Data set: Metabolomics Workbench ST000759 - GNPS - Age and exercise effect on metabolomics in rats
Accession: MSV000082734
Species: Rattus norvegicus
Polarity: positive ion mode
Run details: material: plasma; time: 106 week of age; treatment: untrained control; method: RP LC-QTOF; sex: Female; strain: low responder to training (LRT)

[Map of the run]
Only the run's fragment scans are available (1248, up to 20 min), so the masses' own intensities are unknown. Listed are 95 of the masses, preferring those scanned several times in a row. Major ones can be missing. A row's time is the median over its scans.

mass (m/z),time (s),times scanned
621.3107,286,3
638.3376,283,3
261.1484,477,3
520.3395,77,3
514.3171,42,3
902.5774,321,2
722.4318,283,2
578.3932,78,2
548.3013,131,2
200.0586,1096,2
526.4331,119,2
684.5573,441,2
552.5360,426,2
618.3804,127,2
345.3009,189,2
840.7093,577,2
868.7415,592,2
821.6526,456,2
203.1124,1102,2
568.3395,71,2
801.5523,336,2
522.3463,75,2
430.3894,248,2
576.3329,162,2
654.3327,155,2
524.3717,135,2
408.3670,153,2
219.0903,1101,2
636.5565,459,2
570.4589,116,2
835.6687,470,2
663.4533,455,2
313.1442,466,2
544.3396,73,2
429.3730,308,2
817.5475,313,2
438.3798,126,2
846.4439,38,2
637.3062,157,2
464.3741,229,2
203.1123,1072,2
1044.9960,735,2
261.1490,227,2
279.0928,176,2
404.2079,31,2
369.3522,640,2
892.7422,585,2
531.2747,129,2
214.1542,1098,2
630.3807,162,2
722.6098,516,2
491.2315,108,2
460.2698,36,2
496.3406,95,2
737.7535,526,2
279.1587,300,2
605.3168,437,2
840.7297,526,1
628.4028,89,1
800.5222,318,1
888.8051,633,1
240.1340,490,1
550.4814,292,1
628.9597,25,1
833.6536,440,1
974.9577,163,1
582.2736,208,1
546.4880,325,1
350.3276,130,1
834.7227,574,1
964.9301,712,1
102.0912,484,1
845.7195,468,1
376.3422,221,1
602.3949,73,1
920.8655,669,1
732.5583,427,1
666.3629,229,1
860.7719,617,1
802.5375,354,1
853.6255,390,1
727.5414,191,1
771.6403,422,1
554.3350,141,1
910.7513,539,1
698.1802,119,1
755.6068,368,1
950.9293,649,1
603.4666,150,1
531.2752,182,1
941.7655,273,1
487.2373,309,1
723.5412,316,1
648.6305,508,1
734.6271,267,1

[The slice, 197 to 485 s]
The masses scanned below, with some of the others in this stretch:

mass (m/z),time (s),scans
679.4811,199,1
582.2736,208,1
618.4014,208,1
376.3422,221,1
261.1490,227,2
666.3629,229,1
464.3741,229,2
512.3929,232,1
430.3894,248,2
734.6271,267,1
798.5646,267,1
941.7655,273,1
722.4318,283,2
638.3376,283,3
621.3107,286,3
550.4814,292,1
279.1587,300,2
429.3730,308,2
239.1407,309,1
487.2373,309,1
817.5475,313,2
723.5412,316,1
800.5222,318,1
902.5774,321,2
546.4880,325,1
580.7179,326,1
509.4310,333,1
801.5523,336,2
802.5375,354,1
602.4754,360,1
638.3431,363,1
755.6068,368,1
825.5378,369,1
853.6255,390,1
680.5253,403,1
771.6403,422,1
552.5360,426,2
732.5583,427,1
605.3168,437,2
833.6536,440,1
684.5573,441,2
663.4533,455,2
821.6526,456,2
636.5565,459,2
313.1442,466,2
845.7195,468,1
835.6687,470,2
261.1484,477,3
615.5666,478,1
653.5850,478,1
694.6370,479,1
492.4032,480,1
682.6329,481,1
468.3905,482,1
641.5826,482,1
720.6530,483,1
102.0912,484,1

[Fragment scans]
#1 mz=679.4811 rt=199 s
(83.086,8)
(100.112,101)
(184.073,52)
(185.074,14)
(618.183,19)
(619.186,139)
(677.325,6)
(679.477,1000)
Small ions: 100.112 C6H14N+, 83.086 C6H11+.

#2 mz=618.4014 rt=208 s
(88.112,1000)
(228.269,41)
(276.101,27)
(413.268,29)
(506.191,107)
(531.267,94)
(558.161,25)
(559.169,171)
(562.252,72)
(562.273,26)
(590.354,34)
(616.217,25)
Small ions: 88.112 C5H14N+. Candidate ion formulas, none certain: C35H56NO8+, score 0.09.

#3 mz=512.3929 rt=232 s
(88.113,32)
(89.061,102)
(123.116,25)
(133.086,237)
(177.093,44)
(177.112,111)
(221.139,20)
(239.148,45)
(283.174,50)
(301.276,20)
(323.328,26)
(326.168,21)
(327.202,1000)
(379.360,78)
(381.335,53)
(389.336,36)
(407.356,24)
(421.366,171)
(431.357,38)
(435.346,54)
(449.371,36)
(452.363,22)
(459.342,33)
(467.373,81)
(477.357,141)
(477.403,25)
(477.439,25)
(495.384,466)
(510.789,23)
Tentative composition C29H54NO6+. A better scan would help confirm this.

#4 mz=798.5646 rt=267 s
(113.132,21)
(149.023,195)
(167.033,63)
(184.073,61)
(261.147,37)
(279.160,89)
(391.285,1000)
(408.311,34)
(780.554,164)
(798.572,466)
C44H81NO9P+; most likely C44H80NO9P as [M+H]+. No structure assigned. Class: Glycerophospholipids. A better scan would help confirm this.
Peaks:
m/z 149.023 C8H5O3+
m/z 167.033 C8H7O4+
m/z 184.073 C5H15NO4P+
m/z 279.160 C16H23O4+
m/z 391.285 C24H39O4+
m/z 780.554 C44H79NO8P+
m/z 798.572 C44H81NO9P+ precursor

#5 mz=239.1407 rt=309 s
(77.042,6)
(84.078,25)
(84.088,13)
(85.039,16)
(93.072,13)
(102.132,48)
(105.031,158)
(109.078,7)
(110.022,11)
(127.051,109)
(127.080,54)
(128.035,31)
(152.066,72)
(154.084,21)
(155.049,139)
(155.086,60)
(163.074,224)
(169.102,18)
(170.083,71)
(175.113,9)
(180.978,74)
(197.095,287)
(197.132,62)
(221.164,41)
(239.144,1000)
Small ions: 169.102 C13H13+, 128.035 C5H6NO3+.

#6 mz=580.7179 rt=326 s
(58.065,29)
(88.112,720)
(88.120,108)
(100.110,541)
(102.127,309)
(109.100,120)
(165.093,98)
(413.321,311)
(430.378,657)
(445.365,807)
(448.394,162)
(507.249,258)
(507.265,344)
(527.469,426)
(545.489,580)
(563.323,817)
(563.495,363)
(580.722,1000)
Small ions: 102.127 C6H16N+, 88.112 C5H14N+.

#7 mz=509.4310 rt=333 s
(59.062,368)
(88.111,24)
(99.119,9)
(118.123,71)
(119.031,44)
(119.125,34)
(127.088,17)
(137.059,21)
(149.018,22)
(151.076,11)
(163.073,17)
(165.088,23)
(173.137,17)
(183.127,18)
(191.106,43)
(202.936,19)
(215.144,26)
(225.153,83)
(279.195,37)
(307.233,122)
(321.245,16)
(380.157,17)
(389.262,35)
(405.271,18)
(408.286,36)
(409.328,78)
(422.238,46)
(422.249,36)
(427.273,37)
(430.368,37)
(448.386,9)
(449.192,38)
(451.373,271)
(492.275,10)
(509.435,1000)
Small ions: 118.123 C6H16NO+, 88.111 C5H14N+.

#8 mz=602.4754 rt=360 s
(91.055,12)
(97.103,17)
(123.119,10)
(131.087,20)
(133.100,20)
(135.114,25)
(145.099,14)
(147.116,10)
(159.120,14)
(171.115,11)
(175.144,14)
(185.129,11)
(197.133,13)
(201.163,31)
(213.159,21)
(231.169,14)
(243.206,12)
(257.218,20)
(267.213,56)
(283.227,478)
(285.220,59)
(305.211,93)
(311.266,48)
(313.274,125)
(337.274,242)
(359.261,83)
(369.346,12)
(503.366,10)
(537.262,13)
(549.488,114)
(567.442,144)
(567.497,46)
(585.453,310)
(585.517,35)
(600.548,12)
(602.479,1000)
Candidate ion formulas, none certain: C35H65NNaO5+, score 0.10.

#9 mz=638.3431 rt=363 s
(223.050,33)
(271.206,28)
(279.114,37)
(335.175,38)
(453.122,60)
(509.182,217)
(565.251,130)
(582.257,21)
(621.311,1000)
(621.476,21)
Tentative composition C33H54NO7P2+.
Possible structures for C33H50O7P2 [M+NH4]+ (probability):
CC(C)(C)c1ccc(OP2OCC3(CO2)COP(=O)(Oc2ccc(C(C)(C)C)cc2C(C)(C)C)OC3)c(C(C)(C)C)c1, p=0.39
not listed, p=0.61
Peaks:
m/z 453.122 C21H27O7P2+
m/z 565.251 C29H43O7P2+
m/z 621.311 C33H51O7P2+

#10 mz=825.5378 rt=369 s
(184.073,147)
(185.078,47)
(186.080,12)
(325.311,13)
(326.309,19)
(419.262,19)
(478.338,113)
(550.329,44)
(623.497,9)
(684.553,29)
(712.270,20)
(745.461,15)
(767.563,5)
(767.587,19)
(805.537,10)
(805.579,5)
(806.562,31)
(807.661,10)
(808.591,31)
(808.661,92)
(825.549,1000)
A weak lead: PS 38:6, C44H74NO10P, [M+NH4]+.

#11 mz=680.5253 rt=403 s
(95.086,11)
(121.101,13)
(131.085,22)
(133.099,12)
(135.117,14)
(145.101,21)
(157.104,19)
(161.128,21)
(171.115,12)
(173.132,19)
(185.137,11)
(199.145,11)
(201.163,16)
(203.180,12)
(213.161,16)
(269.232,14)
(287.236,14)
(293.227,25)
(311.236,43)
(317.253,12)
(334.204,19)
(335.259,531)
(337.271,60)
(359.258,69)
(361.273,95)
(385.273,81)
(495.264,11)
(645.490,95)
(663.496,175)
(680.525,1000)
Lipid: DG 40:9 (C43H66O5, [M+NH4]+). Sum composition; the individual chains are not resolved.
Peaks:
m/z 131.085 C10H11+
m/z 293.227 C22H29+
m/z 311.236 C22H31O+
m/z 335.259 C21H35O3+
m/z 359.258 C23H35O3+
m/z 361.273 C23H37O3+
m/z 385.273 C25H37O3+
m/z 645.490 C43H65O4+
m/z 663.496 C43H67O5+
m/z 680.525 C43H70NO5+ precursor

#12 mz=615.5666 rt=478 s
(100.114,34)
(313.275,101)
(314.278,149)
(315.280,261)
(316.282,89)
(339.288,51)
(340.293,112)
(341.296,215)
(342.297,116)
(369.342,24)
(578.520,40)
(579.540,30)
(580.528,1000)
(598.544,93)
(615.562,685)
Mass differences fit H2O + NH3 to 580.528. Candidate ion formulas, none certain: C36H75N2O5+, score 0.13.

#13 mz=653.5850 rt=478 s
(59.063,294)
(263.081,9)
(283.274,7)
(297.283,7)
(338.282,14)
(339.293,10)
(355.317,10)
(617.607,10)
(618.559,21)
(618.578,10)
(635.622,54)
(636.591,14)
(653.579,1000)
Tentative composition C39H77N2O5+. Another ion of the same compound would help confirm this.

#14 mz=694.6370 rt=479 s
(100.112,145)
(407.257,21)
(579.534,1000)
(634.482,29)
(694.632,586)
Tentative composition C43H84NO5+.
Peaks:
m/z 100.112 C6H14N+
m/z 579.534 C37H71O4+
m/z 694.632 C43H84NO5+ precursor

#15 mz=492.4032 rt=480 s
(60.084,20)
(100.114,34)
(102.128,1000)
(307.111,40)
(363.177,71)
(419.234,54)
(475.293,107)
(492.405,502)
Small ions: 102.128 C6H16N+. Candidate ion formulas, none certain: C30H54NO4+, score 0.18.

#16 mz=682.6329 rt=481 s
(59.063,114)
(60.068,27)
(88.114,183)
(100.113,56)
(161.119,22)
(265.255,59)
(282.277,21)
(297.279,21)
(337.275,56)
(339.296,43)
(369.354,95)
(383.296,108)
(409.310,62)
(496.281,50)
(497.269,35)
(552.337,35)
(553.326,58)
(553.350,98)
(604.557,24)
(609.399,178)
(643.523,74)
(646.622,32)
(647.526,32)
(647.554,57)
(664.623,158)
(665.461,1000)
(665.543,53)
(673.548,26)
Tentative composition C42H84NO5+. A better scan would help confirm this.

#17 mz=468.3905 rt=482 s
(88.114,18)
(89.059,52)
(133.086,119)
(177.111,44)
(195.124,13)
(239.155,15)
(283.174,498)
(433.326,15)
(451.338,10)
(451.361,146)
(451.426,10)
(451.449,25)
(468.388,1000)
Tentatively Hexaethylene glycol monododecyl ether, CCCCCCCCCCCCOCCOCCOCCOCCOCCOCCO or a related isomer (C24H50O7, [M+NH4]+). Class: Organooxygen compounds.
Possible structures for C24H50O7 [M+NH4]+ (probability):
Hexaethylene glycol monododecyl ether, CCCCCCCCCCCCOCCOCCOCCOCCOCCOCCO, p=0.27
CCCCCCCCCCC(C)OCCOCCOCCOCCOCCOCCO (in silico), p=0.04
CCCCCCCC(CCCC)OCCOCCOCCOCCOCCOCCO, p=0.03
not listed, p=0.66
Peaks:
m/z 283.174 C12H27O7+
m/z 451.361 C24H51O7+
m/z 468.388 C24H54NO7+ precursor

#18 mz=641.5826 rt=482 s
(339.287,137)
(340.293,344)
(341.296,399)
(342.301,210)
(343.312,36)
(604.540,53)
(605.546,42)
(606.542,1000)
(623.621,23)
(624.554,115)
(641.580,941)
Ion formula C38H77N2O5+; adduct and structure open. Another ion of the same compound would help confirm this.

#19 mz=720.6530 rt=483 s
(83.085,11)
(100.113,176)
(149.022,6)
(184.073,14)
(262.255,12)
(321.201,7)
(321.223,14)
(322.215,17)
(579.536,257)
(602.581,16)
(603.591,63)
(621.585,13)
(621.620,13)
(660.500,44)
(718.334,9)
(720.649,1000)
Tentative composition C45H86NO5+.
Peaks:
m/z 83.085 C6H11+
m/z 262.255 C18H32N+
m/z 321.223 C23H29O+
m/z 579.536 C37H71O4+
m/z 603.591 C44H75+
m/z 621.620 C41H81O3+
m/z 720.649 C45H86NO5+ precursor

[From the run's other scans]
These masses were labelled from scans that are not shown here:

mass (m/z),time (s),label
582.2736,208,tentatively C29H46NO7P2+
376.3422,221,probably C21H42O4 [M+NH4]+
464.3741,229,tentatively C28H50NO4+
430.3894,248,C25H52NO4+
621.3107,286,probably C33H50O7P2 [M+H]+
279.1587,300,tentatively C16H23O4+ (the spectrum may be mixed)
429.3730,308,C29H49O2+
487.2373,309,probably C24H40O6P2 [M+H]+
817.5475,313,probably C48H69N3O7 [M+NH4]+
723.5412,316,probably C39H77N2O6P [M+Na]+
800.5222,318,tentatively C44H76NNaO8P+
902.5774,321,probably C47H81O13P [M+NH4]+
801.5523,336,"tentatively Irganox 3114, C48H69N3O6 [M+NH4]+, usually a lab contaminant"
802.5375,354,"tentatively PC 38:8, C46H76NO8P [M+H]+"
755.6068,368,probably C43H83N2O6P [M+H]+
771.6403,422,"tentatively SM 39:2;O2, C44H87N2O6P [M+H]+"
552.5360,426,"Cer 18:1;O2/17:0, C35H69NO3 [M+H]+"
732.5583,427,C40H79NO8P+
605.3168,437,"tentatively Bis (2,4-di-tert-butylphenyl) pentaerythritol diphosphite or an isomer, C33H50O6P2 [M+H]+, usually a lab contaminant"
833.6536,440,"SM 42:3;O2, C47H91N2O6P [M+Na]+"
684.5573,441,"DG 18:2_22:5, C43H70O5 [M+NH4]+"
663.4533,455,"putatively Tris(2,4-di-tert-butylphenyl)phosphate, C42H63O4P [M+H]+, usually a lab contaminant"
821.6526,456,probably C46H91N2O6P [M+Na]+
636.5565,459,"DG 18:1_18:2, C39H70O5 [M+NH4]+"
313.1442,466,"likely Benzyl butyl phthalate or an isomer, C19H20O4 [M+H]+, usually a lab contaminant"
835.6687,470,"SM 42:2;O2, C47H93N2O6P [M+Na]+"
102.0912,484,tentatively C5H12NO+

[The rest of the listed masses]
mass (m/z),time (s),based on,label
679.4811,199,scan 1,unassigned
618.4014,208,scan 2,unassigned
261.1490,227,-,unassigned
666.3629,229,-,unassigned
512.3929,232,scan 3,tentatively C29H54NO6+
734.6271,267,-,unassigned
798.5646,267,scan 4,probably C44H80NO9P [M+H]+
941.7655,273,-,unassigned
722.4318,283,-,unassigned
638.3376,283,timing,probably [M+NH4]+ of the molecule that gives 621.3107 (C33H50O7P2)
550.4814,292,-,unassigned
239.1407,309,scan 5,unassigned
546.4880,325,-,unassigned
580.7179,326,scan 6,unassigned
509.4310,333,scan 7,unassigned
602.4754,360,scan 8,unassigned
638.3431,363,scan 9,tentatively C33H54NO7P2+
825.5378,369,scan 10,"tentatively PS 38:6, C44H74NO10P [M+NH4]+"
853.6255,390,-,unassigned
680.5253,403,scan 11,"DG 40:9, C43H66O5 [M+NH4]+"
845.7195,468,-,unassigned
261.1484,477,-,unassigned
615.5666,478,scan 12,unassigned
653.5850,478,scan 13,tentatively C39H77N2O5+
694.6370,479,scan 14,tentatively C43H84NO5+
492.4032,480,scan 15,unassigned
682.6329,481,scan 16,tentatively C42H84NO5+
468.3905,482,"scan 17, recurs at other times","tentatively Hexaethylene glycol monododecyl ether or an isomer, C24H50O7 [M+NH4]+, usually a lab contaminant (perhaps background, or a peak's tail)"
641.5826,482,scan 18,probably C38H77N2O5+
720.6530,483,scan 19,tentatively C45H86NO5+

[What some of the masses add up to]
- At 286 s, 2 masses probably come from one molecule, C33H50O7P2: 621.3107 [M+H]+ and 638.3376 [M+NH4]+.